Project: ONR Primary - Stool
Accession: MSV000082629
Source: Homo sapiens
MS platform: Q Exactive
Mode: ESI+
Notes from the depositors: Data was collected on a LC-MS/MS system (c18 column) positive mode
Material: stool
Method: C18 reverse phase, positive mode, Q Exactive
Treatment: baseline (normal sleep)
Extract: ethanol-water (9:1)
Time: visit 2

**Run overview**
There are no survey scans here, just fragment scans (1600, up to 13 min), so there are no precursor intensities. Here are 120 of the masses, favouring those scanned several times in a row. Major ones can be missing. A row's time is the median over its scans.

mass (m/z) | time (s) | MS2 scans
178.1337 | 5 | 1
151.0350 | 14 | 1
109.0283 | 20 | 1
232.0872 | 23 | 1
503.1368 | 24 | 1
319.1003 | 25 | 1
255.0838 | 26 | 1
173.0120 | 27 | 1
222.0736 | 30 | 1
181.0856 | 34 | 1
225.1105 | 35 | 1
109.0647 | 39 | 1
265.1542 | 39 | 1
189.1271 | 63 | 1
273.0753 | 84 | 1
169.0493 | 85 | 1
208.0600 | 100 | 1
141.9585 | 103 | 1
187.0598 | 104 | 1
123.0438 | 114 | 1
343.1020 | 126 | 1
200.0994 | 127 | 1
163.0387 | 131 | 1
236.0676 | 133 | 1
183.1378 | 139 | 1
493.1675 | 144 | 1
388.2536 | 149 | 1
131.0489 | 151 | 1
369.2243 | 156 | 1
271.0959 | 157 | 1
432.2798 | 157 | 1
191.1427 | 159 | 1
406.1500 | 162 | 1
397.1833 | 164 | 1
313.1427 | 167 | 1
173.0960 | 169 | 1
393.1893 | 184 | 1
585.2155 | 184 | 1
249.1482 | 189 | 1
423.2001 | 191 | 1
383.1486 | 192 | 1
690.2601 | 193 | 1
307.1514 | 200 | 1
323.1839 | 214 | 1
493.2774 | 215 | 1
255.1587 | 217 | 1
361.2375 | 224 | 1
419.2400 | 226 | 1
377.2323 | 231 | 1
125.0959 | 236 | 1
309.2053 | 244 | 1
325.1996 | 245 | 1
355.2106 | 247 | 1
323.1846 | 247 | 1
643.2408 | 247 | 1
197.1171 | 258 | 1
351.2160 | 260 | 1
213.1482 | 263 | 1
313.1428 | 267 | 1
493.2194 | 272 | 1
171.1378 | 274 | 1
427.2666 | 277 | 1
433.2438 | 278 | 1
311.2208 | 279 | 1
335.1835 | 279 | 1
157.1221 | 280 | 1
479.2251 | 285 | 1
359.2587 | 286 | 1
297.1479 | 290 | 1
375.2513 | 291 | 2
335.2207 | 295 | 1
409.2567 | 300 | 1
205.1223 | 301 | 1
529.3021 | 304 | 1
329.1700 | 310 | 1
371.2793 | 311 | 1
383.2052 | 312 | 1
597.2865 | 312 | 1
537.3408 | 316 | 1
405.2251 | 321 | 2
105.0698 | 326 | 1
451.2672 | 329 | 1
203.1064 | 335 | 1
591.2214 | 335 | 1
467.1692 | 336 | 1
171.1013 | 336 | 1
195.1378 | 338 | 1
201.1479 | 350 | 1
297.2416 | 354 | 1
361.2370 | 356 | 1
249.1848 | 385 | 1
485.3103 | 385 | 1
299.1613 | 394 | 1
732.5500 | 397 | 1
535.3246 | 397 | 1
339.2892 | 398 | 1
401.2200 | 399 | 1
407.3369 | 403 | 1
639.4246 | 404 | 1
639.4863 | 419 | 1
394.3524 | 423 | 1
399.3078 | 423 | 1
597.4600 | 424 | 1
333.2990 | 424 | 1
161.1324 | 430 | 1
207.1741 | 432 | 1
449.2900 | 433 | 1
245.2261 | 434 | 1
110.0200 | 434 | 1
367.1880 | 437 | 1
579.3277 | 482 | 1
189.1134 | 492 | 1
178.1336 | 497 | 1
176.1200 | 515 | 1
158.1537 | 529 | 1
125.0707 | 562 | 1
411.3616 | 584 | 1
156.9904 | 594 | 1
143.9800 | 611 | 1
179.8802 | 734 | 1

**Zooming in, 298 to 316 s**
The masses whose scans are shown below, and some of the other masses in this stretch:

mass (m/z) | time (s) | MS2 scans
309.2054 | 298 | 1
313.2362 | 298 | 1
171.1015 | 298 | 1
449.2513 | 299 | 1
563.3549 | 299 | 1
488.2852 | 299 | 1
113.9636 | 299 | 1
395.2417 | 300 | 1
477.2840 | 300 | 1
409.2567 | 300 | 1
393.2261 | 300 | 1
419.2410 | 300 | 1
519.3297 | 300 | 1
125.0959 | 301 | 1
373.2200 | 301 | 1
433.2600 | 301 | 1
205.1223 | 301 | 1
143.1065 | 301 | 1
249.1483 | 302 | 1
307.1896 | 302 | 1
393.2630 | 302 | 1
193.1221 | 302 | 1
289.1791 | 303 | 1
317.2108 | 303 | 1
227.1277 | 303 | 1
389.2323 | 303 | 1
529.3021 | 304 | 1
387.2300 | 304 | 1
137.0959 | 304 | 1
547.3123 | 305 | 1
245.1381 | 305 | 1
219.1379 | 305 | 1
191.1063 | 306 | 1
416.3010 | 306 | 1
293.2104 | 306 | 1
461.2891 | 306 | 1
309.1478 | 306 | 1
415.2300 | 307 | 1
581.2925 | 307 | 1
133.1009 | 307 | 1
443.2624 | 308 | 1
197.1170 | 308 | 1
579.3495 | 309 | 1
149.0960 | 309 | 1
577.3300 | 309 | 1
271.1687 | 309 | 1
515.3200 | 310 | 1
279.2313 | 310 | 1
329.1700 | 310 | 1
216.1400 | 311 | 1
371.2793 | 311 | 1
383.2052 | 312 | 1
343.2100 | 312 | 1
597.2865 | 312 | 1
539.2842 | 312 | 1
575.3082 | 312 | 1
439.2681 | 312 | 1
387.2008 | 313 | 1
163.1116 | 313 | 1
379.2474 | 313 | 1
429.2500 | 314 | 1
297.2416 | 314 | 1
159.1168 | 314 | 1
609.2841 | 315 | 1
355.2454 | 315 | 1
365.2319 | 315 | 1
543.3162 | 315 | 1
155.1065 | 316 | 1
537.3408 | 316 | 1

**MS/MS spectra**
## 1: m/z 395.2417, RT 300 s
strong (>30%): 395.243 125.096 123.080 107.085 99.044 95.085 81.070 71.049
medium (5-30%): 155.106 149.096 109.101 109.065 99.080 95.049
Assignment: Tentative composition C22H35O6+.
Structure candidates for C22H34O6 [M+H]+, most likely first:
CC1(C)OC2(CCC(C)(C3CCC(C4(C)CCC(=O)O4)O3)O2)C2(C)CCC1O2: 0.22
something else: 0.78
Peaks:
m/z 395.243 precursor
m/z 155.106 C9H15O2+
m/z 149.096 C10H13O+
m/z 125.096 C8H13O+
m/z 123.080 C8H11O+
m/z 109.101 C8H13+
m/z 109.065 C7H9O+
m/z 107.085 C8H11+
m/z 99.080 C6H11O+
m/z 99.044 C5H7O2+
m/z 95.085 C7H11+
m/z 95.049 C6H7O+
m/z 81.070 C6H9+
m/z 71.049 C4H7O+

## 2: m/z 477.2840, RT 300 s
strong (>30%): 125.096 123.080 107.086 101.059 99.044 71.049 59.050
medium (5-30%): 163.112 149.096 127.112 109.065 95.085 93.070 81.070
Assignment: Best formula C27H40O7 as [M+H]+; not identified further.
Peaks:
m/z 163.112 C11H15O+
m/z 149.096 C10H13O+
m/z 127.112 C8H15O+
m/z 125.096 C8H13O+
m/z 123.080 C8H11O+
m/z 109.065 C7H9O+
m/z 107.086 C8H11+
m/z 101.059 C5H9O2+
m/z 99.044 C5H7O2+
m/z 95.085 C7H11+
m/z 93.070 C7H9+
m/z 81.070 C6H9+
m/z 71.049 C4H7O+
m/z 59.050 C3H7O+

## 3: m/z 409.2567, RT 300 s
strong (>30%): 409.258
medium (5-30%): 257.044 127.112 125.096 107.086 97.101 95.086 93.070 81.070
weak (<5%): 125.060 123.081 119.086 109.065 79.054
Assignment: Tentative composition C23H37O6+. This ion alone may not settle the call.
Peaks:
m/z 409.258 precursor
m/z 127.112 C8H15O+
m/z 125.096 C8H13O+
m/z 125.060 C7H9O2+
m/z 123.081 C8H11O+
m/z 119.086 C9H11+
m/z 109.065 C7H9O+
m/z 107.086 C8H11+
m/z 97.101 C7H13+
m/z 95.086 C7H11+
m/z 93.070 C7H9+
m/z 81.070 C6H9+
m/z 79.054 C6H7+

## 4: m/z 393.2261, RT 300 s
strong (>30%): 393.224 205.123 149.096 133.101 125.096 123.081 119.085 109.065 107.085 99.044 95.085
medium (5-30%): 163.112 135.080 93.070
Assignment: C20H34NaO6+; most likely C20H34O6 as [M+Na]+. No structure assigned.
Peaks:
m/z 393.224 precursor
m/z 205.123 C13H17O2+
m/z 163.112 C11H15O+
m/z 149.096 C10H13O+
m/z 135.080 C9H11O+
m/z 133.101 C10H13+
m/z 125.096 C8H13O+
m/z 123.081 C8H11O+
m/z 119.085 C9H11+
m/z 109.065 C7H9O+
m/z 107.085 C8H11+
m/z 99.044 C5H7O2+
m/z 95.085 C7H11+
m/z 93.070 C7H9+

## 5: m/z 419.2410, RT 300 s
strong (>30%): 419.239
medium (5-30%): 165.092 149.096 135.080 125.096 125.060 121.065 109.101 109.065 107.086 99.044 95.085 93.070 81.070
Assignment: Ranked ion formulas (unconfirmed): C24H35O6+ 0.84. Assuming C24H35O6+: assigned ions: 165.092 C10H13O2+, 149.096 C10H13O+, 135.080 C9H11O+, 125.096 C8H13O+, 125.060 C7H9O2+, 121.065 C8H9O+, 109.101 C8H13+, 109.065 C7H9O+, 107.086 C8H11+, 99.044 C5H7O2+, 95.085 C7H11+, 93.070 C7H9+, 81.070 C6H9+. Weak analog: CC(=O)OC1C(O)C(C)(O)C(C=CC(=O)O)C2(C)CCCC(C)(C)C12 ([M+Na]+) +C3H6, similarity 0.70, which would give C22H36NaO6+.

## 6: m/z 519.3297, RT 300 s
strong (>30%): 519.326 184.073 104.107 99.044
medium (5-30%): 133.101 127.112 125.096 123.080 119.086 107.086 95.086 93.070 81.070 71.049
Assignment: By mass alone: 133.101 C10H13+, 127.112 C8H15O+, 125.096 C8H13O+, 123.080 C8H11O+, 119.086 C9H11+, 107.086 C8H11+, 104.107 C5H14NO+, 99.044 C5H7O2+, 95.086 C7H11+, 93.070 C7H9+, 81.070 C6H9+, 71.049 C4H7O+. Often a marker: 104.107 (choline); isomers are possible.

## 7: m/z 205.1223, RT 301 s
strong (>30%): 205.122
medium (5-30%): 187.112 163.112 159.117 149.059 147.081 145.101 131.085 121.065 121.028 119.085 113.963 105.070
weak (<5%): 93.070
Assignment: Ion formula C13H17O2+; adduct and structure open. May be an in-source fragment.
Peaks:
m/z 205.122 precursor
m/z 187.112 C13H15O+ (H2O lost)
m/z 163.112 C11H15O+ (C2H2O lost)
m/z 159.117 C12H15+ (CH2O2 lost)
m/z 149.059 C9H9O2+ (C4H8 lost)
m/z 147.081 C10H11O+ (C3H6O lost)
m/z 145.101 C11H13+ (C2H4O2 lost)
m/z 131.085 C10H11+ (C3H6O2 lost)
m/z 121.065 C8H9O+ (C5H8O lost)
m/z 121.028 C7H5O2+ (C6H12 lost)
m/z 119.085 C9H11+ (C4H6O2 lost)
m/z 105.070 C8H9+ (C5H8O2 lost)
m/z 93.070 C7H9+ (C6H8O2 lost)

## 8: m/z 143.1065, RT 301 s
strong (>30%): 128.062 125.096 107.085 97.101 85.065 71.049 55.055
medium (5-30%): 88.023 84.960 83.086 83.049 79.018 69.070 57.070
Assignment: C8H15O2+; most likely C8H14O2 as [M+H]+. No structure assigned.
Peaks:
m/z 125.096 C8H13O+ (H2O lost)
m/z 107.085 C8H11+ (2 H2O lost)
m/z 97.101 C7H13+ (CH2O2 lost)
m/z 85.065 C5H9O+ (C3H6O lost)
m/z 83.086 C6H11+ (C2H4O2 lost)
m/z 83.049 C5H7O+ (C3H8O lost)
m/z 71.049 C4H7O+ (C4H8O lost)
m/z 69.070 C5H9+ (C3H6O2 lost)
m/z 57.070 C4H9+ (C4H6O2 lost)
m/z 55.055 C4H7+ (C4H8O2 lost)

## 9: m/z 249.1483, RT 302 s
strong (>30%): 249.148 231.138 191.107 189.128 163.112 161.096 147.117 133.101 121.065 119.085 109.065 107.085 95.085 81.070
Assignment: Ion formula C15H21O3+; adduct and structure open.
Peaks:
m/z 249.148 precursor
m/z 231.138 C15H19O2+ (H2O lost)
m/z 191.107 C12H15O2+ (C3H6O lost)
m/z 189.128 C13H17O+ (C2H4O2 lost)
m/z 163.112 C11H15O+ (C4H6O2 lost)
m/z 161.096 C11H13O+ (C4H8O2 lost)
m/z 147.117 C11H15+ (C4H6O3 lost)
m/z 133.101 C10H13+ (C5H8O3 lost)
m/z 121.065 C8H9O+ (C7H12O2 lost)
m/z 119.085 C9H11+ (C6H10O3 lost)
m/z 109.065 C7H9O+ (C8H12O2 lost)
m/z 107.085 C8H11+ (C7H10O3 lost)
m/z 95.085 C7H11+ (C8H10O3 lost)
m/z 81.070 C6H9+ (C9H12O3 lost)

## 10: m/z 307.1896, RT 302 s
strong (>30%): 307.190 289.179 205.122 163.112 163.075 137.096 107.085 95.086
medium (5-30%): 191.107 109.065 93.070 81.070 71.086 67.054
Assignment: A weak lead: FA 18:5;O2, C18H26O4, [M+H]+.
Peaks:
m/z 307.190 precursor
m/z 289.179 C18H25O3+ (H2O lost)
m/z 205.122 C13H17O2+ (C5H10O2 lost)
m/z 191.107 C12H15O2+ (C6H12O2 lost)
m/z 163.112 C11H15O+ (C7H12O3 lost)
m/z 163.075 C10H11O2+ (C8H16O2 lost)
m/z 137.096 C9H13O+ (C9H14O3 lost)
m/z 109.065 C7H9O+ (C11H18O3 lost)
m/z 107.085 C8H11+
m/z 95.086 C7H11+
m/z 93.070 C7H9+
m/z 81.070 C6H9+
m/z 71.086 C5H11+
m/z 67.054 C5H7+

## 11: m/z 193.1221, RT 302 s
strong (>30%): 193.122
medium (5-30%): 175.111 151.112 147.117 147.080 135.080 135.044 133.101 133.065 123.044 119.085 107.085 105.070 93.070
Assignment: Ion formula C12H17O2+; adduct and structure open.
Structure candidates for C12H18O3 [M+H-H2O]+, most likely first:
Jasmonic acid, CCC=CCC1C(=O)CCC1CC(=O)O: 0.15
something else: 0.85
Peaks:
m/z 193.122 precursor
m/z 175.111 C12H15O+ (H2O lost)
m/z 151.112 C10H15O+ (C2H2O lost)
m/z 147.117 C11H15+ (CH2O2 lost)
m/z 147.080 C10H11O+ (C2H6O lost)
m/z 135.080 C9H11O+ (C3H6O lost)
m/z 135.044 C8H7O2+ (C4H10 lost)
m/z 133.101 C10H13+ (C2H4O2 lost)
m/z 133.065 C9H9O+ (C3H8O lost)
m/z 123.044 C7H7O2+ (C5H10 lost)
m/z 119.085 C9H11+ (C3H6O2 lost)
m/z 107.085 C8H11+ (C4H6O2 lost)
m/z 105.070 C8H9+ (C4H8O2 lost)
m/z 93.070 C7H9+ (C5H8O2 lost)

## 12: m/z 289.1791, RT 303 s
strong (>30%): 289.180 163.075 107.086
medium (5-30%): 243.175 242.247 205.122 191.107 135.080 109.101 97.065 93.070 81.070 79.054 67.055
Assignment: Appears at about the same time as scan 10, and together they fit one molecule, C18H26O4, as [M+H]+ there and [M+H-H2O]+ here. The ion is then C18H25O3+.
Peaks:
m/z 289.180 precursor
m/z 243.175 C17H23O+ (CH2O2 lost)
m/z 205.122 C13H17O2+ (C5H8O lost)
m/z 191.107 C12H15O2+ (C6H10O lost)
m/z 163.075 C10H11O2+ (C8H14O lost)
m/z 135.080 C9H11O+ (C9H14O2 lost)
m/z 109.101 C8H13+ (C10H12O3 lost)
m/z 107.086 C8H11+ (C10H14O3 lost)
m/z 97.065 C6H9O+ (C12H16O2 lost)
m/z 93.070 C7H9+ (C11H16O3 lost)
m/z 81.070 C6H9+
m/z 79.054 C6H7+
m/z 67.055 C5H7+

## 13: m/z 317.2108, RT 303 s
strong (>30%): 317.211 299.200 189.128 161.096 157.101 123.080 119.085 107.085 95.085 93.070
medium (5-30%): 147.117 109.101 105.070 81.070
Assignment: Level 3: related to the [M+H-2H2O]+ ion of Dihydroartemisinin, CC1CCC2C(C)C(O)OC3OC4(C)CCC1C32OO4, with +C5H8 (+68.0626 Da). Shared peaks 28, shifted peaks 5. That gives C20H29O3+. The formula is firmer than the structure.
Peaks:
m/z 317.211 precursor
m/z 299.200 C20H27O2+ (H2O lost)
m/z 189.128 C13H17O+ (C7H12O2 lost)
m/z 161.096 C11H13O+ (C9H16O2 lost)
m/z 157.101 C12H13+ (C8H16O3 lost)
m/z 147.117 C11H15+ (C9H14O3 lost)
m/z 123.080 C8H11O+ (C12H18O2 lost)
m/z 119.085 C9H11+ (C11H18O3 lost)
m/z 107.085 C8H11+
m/z 105.070 C8H9+
m/z 95.085 C7H11+
m/z 93.070 C7H9+
m/z 81.070 C6H9+

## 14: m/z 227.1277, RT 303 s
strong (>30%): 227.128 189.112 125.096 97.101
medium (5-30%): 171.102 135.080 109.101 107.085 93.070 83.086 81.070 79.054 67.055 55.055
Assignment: Ion formula C12H19O4+; adduct and structure open.
Peaks:
m/z 227.128 precursor
m/z 189.112 C9H17O4+ (C3H2 lost)
m/z 171.102 C9H15O3+ (C3H4O lost)
m/z 135.080 C9H11O+ (C3H8O3 lost)
m/z 125.096 C8H13O+ (C4H6O3 lost)
m/z 109.101 C8H13+ (C4H6O4 lost)
m/z 107.085 C8H11+ (C4H8O4 lost)
m/z 97.101 C7H13+ (C5H6O4 lost)
m/z 93.070 C7H9+ (C5H10O4 lost)
m/z 83.086 C6H11+ (C6H8O4 lost)
m/z 81.070 C6H9+ (C6H10O4 lost)
m/z 79.054 C6H7+ (C6H12O4 lost)
m/z 67.055 C5H7+ (C7H12O4 lost)
m/z 55.055 C4H7+ (C8H12O4 lost)

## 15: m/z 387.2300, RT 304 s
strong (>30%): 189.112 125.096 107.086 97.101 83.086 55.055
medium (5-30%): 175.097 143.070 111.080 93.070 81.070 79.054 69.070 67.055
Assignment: By mass alone: 143.070 C7H11O3+, 125.096 C8H13O+, 111.080 C7H11O+, 107.086 C8H11+, 97.101 C7H13+, 93.070 C7H9+, 83.086 C6H11+, 81.070 C6H9+, 79.054 C6H7+, 69.070 C5H9+, 67.055 C5H7+.

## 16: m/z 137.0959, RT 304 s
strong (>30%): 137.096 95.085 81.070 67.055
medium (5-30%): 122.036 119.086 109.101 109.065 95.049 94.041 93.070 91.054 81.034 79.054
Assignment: Ion formula C9H13O+; adduct and structure open.
Peaks:
m/z 137.096 precursor
m/z 119.086 C9H11+ (H2O lost)
m/z 109.101 C8H13+ (CO lost)
m/z 109.065 C7H9O+ (C2H4 lost)
m/z 95.085 C7H11+ (C2H2O lost)
m/z 95.049 C6H7O+ (C3H6 lost)
m/z 94.041 C6H6O+•
m/z 93.070 C7H9+ (C2H4O lost)
m/z 91.054 C7H7+ (C2H6O lost)
m/z 81.070 C6H9+ (C3H4O lost)
m/z 81.034 C5H5O+ (C4H8 lost)
m/z 79.054 C6H7+ (C3H6O lost)
m/z 67.055 C5H7+ (C4H6O lost)

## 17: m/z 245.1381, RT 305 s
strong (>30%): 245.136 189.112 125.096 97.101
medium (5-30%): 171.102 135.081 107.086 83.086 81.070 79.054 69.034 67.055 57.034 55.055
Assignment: Level 3: related to the [M+H]+ ion of Diethyl 2-methyl-3-oxosuccinate, CCOC(=O)C(=O)C(C)C(=O)OCC, with +C3H6 (+42.0470 Da). (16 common, 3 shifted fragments) Formula C12H20O5, [M+H]+. The formula is firmer than the structure.
Peaks:
m/z 245.136 precursor
m/z 189.112 C9H17O4+ (C3H4O lost)
m/z 171.102 C9H15O3+ (C3H6O2 lost)
m/z 135.081 C9H11O+
m/z 125.096 C8H13O+ (C4H8O4 lost)
m/z 107.086 C8H11+ (C4H10O5 lost)
m/z 97.101 C7H13+ (C5H8O5 lost)
m/z 83.086 C6H11+ (C6H10O5 lost)
m/z 81.070 C6H9+ (C6H12O5 lost)
m/z 79.054 C6H7+ (C6H14O5 lost)
m/z 69.034 C4H5O+ (C8H16O4 lost)
m/z 67.055 C5H7+ (C7H14O5 lost)
m/z 57.034 C3H5O+ (C9H16O4 lost)
m/z 55.055 C4H7+ (C8H14O5 lost)

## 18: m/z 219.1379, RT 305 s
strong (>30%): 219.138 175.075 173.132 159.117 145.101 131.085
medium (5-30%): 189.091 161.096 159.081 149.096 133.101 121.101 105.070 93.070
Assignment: Ion formula C14H19O2+; adduct and structure open.
Peaks:
m/z 219.138 precursor
m/z 189.091 C12H13O2+ (C2H6 lost)
m/z 175.075 C11H11O2+ (C3H8 lost)
m/z 173.132 C13H17+ (CH2O2 lost)
m/z 161.096 C11H13O+ (C3H6O lost)
m/z 159.117 C12H15+ (C2H4O2 lost)
m/z 159.081 C11H11O+ (C3H8O lost)
m/z 149.096 C10H13O+ (C4H6O lost)
m/z 145.101 C11H13+ (C3H6O2 lost)
m/z 133.101 C10H13+ (C4H6O2 lost)
m/z 131.085 C10H11+ (C4H8O2 lost)
m/z 121.101 C9H13+ (C5H6O2 lost)
m/z 105.070 C8H9+ (C6H10O2 lost)
m/z 93.070 C7H9+ (C7H10O2 lost)

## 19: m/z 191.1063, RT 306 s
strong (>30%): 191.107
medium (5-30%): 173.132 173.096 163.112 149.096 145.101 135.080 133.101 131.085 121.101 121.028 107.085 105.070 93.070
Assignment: Ion formula C12H15O2+; adduct and structure open.
Peaks:
m/z 191.107 precursor
m/z 173.096 C12H13O+ (H2O lost)
m/z 163.112 C11H15O+ (CO lost)
m/z 149.096 C10H13O+ (C2H2O lost)
m/z 145.101 C11H13+ (CH2O2 lost)
m/z 135.080 C9H11O+ (C3H4O lost)
m/z 133.101 C10H13+ (C2H2O2 lost)
m/z 131.085 C10H11+ (C2H4O2 lost)
m/z 121.101 C9H13+ (C3H2O2 lost)
m/z 121.028 C7H5O2+ (C5H10 lost)
m/z 107.085 C8H11+ (C4H4O2 lost)
m/z 105.070 C8H9+ (C4H6O2 lost)
m/z 93.070 C7H9+ (C5H6O2 lost)

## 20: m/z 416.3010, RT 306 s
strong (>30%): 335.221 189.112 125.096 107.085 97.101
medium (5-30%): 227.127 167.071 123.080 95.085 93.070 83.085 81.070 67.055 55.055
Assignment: C22H42NO6+; most likely C22H38O6 as [M+NH4]+. No structure assigned.
Peaks:
m/z 335.221 C20H31O4+
m/z 227.127 C12H19O4+ (C10H23NO2 lost)
m/z 189.112 C9H17O4+
m/z 167.071 C9H11O3+
m/z 125.096 C8H13O+
m/z 123.080 C8H11O+
m/z 107.085 C8H11+
m/z 97.101 C7H13+
m/z 95.085 C7H11+
m/z 93.070 C7H9+
m/z 83.085 C6H11+
m/z 81.070 C6H9+
m/z 67.055 C5H7+
m/z 55.055 C4H7+

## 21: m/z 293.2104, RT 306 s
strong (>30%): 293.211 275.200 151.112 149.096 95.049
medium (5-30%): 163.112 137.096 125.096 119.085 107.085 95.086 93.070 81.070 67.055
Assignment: Ion formula C18H29O3+; adduct and structure open. Likely class: Fatty Acyls.
Peaks:
m/z 293.211 precursor
m/z 275.200 C18H27O2+ (H2O lost)
m/z 163.112 C11H15O+ (C7H14O2 lost)
m/z 151.112 C10H15O+ (C8H14O2 lost)
m/z 149.096 C10H13O+ (C8H16O2 lost)
m/z 137.096 C9H13O+ (C9H16O2 lost)
m/z 125.096 C8H13O+ (C10H16O2 lost)
m/z 119.085 C9H11+ (C9H18O3 lost)
m/z 107.085 C8H11+ (C10H18O3 lost)
m/z 95.086 C7H11+ (C11H18O3 lost)
m/z 95.049 C6H7O+ (C12H22O2 lost)
m/z 93.070 C7H9+
m/z 81.070 C6H9+
m/z 67.055 C5H7+

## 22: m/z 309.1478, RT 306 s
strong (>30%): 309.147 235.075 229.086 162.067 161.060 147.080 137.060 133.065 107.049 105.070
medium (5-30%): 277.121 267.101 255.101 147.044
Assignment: Ion formula C20H21O3+; adduct and structure open.
Peaks:
m/z 309.147 precursor
m/z 277.121 C19H17O2+ (CH4O lost)
m/z 267.101 C17H15O3+ (C3H6 lost)
m/z 255.101 C16H15O3+ (C4H6 lost)
m/z 235.075 C16H11O2+ (C4H10O lost)
m/z 229.086 C14H13O3+ (C6H8 lost)
m/z 162.067 C10H10O2+•
m/z 161.060 C10H9O2+ (C10H12O lost)
m/z 147.080 C10H11O+ (C10H10O2 lost)
m/z 147.044 C9H7O2+ (C11H14O lost)
m/z 137.060 C8H9O2+ (C12H12O lost)
m/z 133.065 C9H9O+ (C11H12O2 lost)
m/z 107.049 C7H7O+
m/z 105.070 C8H9+

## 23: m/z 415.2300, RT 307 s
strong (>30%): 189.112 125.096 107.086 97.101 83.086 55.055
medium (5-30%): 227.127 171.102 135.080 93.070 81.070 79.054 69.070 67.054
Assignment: Ion formula C21H35O8+; adduct and structure open.
Peaks:
m/z 227.127 C12H19O4+ (C9H16O4 lost)
m/z 189.112 C9H17O4+
m/z 171.102 C9H15O3+
m/z 135.080 C9H11O+
m/z 125.096 C8H13O+
m/z 107.086 C8H11+
m/z 97.101 C7H13+
m/z 93.070 C7H9+
m/z 83.086 C6H11+
m/z 81.070 C6H9+
m/z 79.054 C6H7+
m/z 69.070 C5H9+
m/z 67.054 C5H7+
m/z 55.055 C4H7+

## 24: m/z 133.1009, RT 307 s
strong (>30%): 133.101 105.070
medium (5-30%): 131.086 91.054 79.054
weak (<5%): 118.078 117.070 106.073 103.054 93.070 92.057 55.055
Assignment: Ion formula C10H13+; adduct and structure open.
Peaks:
m/z 133.101 precursor
m/z 105.070 C8H9+ (C2H4 lost)
m/z 91.054 C7H7+ (C3H6 lost)
m/z 79.054 C6H7+ (C4H6 lost)

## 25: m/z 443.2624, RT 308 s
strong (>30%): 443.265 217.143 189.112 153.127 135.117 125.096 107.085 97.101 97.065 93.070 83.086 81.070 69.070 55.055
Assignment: Ion formula C23H39O8+; adduct and structure open.
Peaks:
m/z 443.265 precursor
m/z 217.143 C11H21O4+
m/z 189.112 C9H17O4+
m/z 153.127 C10H17O+
m/z 135.117 C10H15+
m/z 125.096 C8H13O+
m/z 107.085 C8H11+
m/z 97.101 C7H13+
m/z 97.065 C6H9O+
m/z 93.070 C7H9+
m/z 83.086 C6H11+
m/z 81.070 C6H9+
m/z 69.070 C5H9+
m/z 55.055 C4H7+

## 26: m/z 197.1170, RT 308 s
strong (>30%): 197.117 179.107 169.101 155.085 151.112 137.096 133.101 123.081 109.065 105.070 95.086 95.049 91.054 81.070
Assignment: Ion formula C11H17O3+; adduct and structure open.
Peaks:
m/z 197.117 precursor
m/z 179.107 C11H15O2+ (H2O lost)
m/z 151.112 C10H15O+ (CH2O2 lost)
m/z 137.096 C9H13O+ (C2H4O2 lost)
m/z 133.101 C10H13+ (CH2O2 + H2O lost)
m/z 123.081 C8H11O+ (C3H6O2 lost)
m/z 109.065 C7H9O+ (C4H8O2 lost)
m/z 105.070 C8H9+ (C3H8O3 lost)
m/z 95.086 C7H11+ (C4H6O3 lost)
m/z 95.049 C6H7O+ (C5H10O2 lost)
m/z 91.054 C7H7+ (C4H10O3 lost)
m/z 81.070 C6H9+ (C5H8O3 lost)

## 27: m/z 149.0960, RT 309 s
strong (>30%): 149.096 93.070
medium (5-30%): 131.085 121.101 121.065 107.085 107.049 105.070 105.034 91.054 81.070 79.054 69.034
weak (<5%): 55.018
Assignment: Ion formula C10H13O+; adduct and structure open. May be an in-source fragment.
Peaks:
m/z 149.096 precursor
m/z 131.085 C10H11+ (H2O lost)
m/z 121.101 C9H13+ (CO lost)
m/z 121.065 C8H9O+ (C2H4 lost)
m/z 107.085 C8H11+ (C2H2O lost)
m/z 107.049 C7H7O+ (C3H6 lost)
m/z 105.070 C8H9+ (C2H4O lost)
m/z 105.034 C7H5O+ (C3H8 lost)
m/z 93.070 C7H9+ (C3H4O lost)
m/z 91.054 C7H7+ (C3H6O lost)
m/z 81.070 C6H9+ (C4H4O lost)
m/z 79.054 C6H7+ (C4H6O lost)
m/z 69.034 C4H5O+ (C6H8 lost)
m/z 55.018 C3H3O+ (C7H10 lost)

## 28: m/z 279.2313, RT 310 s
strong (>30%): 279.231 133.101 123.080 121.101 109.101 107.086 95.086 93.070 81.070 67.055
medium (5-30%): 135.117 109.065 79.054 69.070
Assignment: Ion formula C18H31O2+; adduct and structure open. Likely class: Fatty Acyls.
Peaks:
m/z 279.231 precursor
m/z 135.117 C10H15+ (C8H16O2 lost)
m/z 133.101 C10H13+ (C8H18O2 lost)
m/z 123.080 C8H11O+ (C10H20O lost)
m/z 121.101 C9H13+ (C9H18O2 lost)
m/z 109.101 C8H13+ (C10H18O2 lost)
m/z 109.065 C7H9O+ (C11H22O lost)
m/z 107.086 C8H11+ (C10H20O2 lost)
m/z 95.086 C7H11+ (C11H20O2 lost)
m/z 93.070 C7H9+ (C11H22O2 lost)
m/z 81.070 C6H9+ (C12H22O2 lost)
m/z 79.054 C6H7+
m/z 69.070 C5H9+
m/z 67.055 C5H7+

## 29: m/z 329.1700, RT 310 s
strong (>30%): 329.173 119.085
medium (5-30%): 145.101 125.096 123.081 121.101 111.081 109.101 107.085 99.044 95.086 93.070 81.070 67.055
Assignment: By mass alone: 145.101 C11H13+, 125.096 C8H13O+, 123.081 C8H11O+, 121.101 C9H13+, 119.085 C9H11+, 111.081 C7H11O+, 109.101 C8H13+, 107.085 C8H11+, 99.044 C5H7O2+, 95.086 C7H11+, 93.070 C7H9+, 81.070 C6H9+, 67.055 C5H7+.

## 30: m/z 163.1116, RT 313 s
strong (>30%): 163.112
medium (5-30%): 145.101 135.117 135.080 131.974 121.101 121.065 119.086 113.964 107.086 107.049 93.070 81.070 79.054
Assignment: Ion formula C11H15O+; adduct and structure open.
Peaks:
m/z 163.112 precursor
m/z 145.101 C11H13+ (H2O lost)
m/z 135.117 C10H15+ (CO lost)
m/z 135.080 C9H11O+ (C2H4 lost)
m/z 121.101 C9H13+ (C2H2O lost)
m/z 121.065 C8H9O+ (C3H6 lost)
m/z 119.086 C9H11+ (C2H4O lost)
m/z 107.086 C8H11+ (C3H4O lost)
m/z 107.049 C7H7O+ (C4H8 lost)
m/z 93.070 C7H9+ (C4H6O lost)
m/z 81.070 C6H9+ (C5H6O lost)
m/z 79.054 C6H7+ (C5H8O lost)

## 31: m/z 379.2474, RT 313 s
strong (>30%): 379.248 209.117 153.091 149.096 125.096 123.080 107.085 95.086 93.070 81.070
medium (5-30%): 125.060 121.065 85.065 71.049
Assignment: Ion formula C22H35O5+; adduct and structure open.
Peaks:
m/z 379.248 precursor
m/z 209.117 C12H17O3+ (C10H18O2 lost)
m/z 153.091 C9H13O2+
m/z 149.096 C10H13O+
m/z 125.096 C8H13O+
m/z 125.060 C7H9O2+
m/z 123.080 C8H11O+
m/z 121.065 C8H9O+
m/z 107.085 C8H11+
m/z 95.086 C7H11+
m/z 93.070 C7H9+
m/z 85.065 C5H9O+
m/z 81.070 C6H9+
m/z 71.049 C4H7O+

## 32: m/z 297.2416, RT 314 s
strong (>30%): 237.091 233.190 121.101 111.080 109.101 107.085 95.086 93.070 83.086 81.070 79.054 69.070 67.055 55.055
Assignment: A weak lead: FA 18:1;O2, C18H34O4, [M+H-H2O]+.
Peaks:
m/z 233.190 C16H25O+
m/z 121.101 C9H13+ (C9H20O3 lost)
m/z 111.080 C7H11O+ (C11H22O2 lost)
m/z 109.101 C8H13+ (C10H20O3 lost)
m/z 107.085 C8H11+ (C10H22O3 lost)
m/z 95.086 C7H11+
m/z 93.070 C7H9+
m/z 83.086 C6H11+
m/z 81.070 C6H9+
m/z 79.054 C6H7+
m/z 69.070 C5H9+
m/z 67.055 C5H7+
m/z 55.055 C4H7+

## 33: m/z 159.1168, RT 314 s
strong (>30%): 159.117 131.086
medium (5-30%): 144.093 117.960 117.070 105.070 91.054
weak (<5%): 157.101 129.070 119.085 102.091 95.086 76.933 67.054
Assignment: Ion formula C12H15+; adduct and structure open.
Peaks:
m/z 159.117 precursor
m/z 144.093 C11H12+•
m/z 131.086 C10H11+ (C2H4 lost)
m/z 129.070 C10H9+ (C2H6 lost)
m/z 119.085 C9H11+ (C3H4 lost)
m/z 117.070 C9H9+ (C3H6 lost)
m/z 105.070 C8H9+ (C4H6 lost)
m/z 95.086 C7H11+ (C5H4 lost)
m/z 91.054 C7H7+ (C5H8 lost)
m/z 67.054 C5H7+ (C7H8 lost)

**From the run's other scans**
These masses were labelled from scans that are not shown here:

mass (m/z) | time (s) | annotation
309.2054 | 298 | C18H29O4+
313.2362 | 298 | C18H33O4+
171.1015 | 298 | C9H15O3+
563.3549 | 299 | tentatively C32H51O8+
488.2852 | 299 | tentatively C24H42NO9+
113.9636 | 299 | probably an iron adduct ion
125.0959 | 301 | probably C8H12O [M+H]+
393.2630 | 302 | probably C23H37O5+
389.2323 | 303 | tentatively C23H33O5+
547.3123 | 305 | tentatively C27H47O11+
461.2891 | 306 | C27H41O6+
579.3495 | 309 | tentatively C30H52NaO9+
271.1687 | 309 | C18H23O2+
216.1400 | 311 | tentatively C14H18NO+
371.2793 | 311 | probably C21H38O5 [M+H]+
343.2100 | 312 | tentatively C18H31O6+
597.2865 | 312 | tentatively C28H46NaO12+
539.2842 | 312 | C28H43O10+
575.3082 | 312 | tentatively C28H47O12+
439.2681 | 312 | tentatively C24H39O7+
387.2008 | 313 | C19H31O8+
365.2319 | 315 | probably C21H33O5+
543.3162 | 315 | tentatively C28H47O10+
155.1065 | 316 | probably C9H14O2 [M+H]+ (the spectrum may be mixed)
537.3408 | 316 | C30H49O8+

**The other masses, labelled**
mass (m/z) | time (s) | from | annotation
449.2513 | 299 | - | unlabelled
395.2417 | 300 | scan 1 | tentatively C22H35O6+
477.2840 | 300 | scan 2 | probably C27H40O7 [M+H]+
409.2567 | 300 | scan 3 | tentatively C23H37O6+
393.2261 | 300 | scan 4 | probably C20H34O6 [M+Na]+
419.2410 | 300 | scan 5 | unlabelled
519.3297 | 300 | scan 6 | unlabelled
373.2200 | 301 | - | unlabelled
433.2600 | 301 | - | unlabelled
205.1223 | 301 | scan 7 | C13H17O2+
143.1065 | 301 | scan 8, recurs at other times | probably C8H14O2 [M+H]+ (perhaps background, or a peak's tail)
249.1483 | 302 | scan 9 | C15H21O3+
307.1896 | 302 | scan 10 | tentatively FA 18:5;O2, C18H26O4 [M+H]+
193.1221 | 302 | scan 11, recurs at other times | C12H17O2+ (perhaps background, or a peak's tail)
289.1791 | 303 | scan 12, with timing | probably [M+H-H2O]+ of the molecule that gives 307.1896 (tentatively FA 18:5;O2)
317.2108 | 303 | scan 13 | C20H29O3+
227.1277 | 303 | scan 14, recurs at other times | C12H19O4+ (perhaps background, or a peak's tail)
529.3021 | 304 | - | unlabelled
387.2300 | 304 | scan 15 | unlabelled
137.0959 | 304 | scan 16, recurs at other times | C9H13O+ (perhaps background, or a peak's tail)
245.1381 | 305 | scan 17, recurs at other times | probably C12H20O5 [M+H]+ (perhaps background, or a peak's tail)
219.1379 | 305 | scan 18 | C14H19O2+
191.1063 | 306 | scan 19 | C12H15O2+
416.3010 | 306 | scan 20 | probably C22H38O6 [M+NH4]+
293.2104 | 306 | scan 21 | C18H29O3+
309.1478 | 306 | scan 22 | C20H21O3+
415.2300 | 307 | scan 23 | C21H35O8+
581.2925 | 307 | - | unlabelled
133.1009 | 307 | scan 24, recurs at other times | C10H13+ (perhaps background, or a peak's tail)
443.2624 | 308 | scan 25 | C23H39O8+
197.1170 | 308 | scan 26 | C11H17O3+
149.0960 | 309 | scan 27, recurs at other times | C10H13O+ (perhaps background, or a peak's tail)
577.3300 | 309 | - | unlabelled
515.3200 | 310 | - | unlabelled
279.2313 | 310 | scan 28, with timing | probably [M+H-2H2O]+ of the molecule that gives 297.2416 (tentatively FA 18:1;O2)
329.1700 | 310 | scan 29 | unlabelled
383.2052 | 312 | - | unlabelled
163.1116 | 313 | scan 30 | C11H15O+
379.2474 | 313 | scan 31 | C22H35O5+
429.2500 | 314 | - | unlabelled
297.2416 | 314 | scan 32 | tentatively FA 18:1;O2, C18H34O4 [M+H-H2O]+
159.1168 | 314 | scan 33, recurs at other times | C12H15+ (perhaps background, or a peak's tail)
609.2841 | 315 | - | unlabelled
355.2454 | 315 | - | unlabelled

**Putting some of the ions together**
- At 302 s, 2 masses probably come from one molecule, tentatively FA 18:5;O2 (C18H26O4): 307.1896 [M+H]+ and 289.1791 [M+H-H2O]+.
- At 314 s, 2 masses probably come from one molecule, tentatively FA 18:1;O2 (C18H34O4): 297.2416 [M+H-H2O]+ and 279.2313 [M+H-2H2O]+.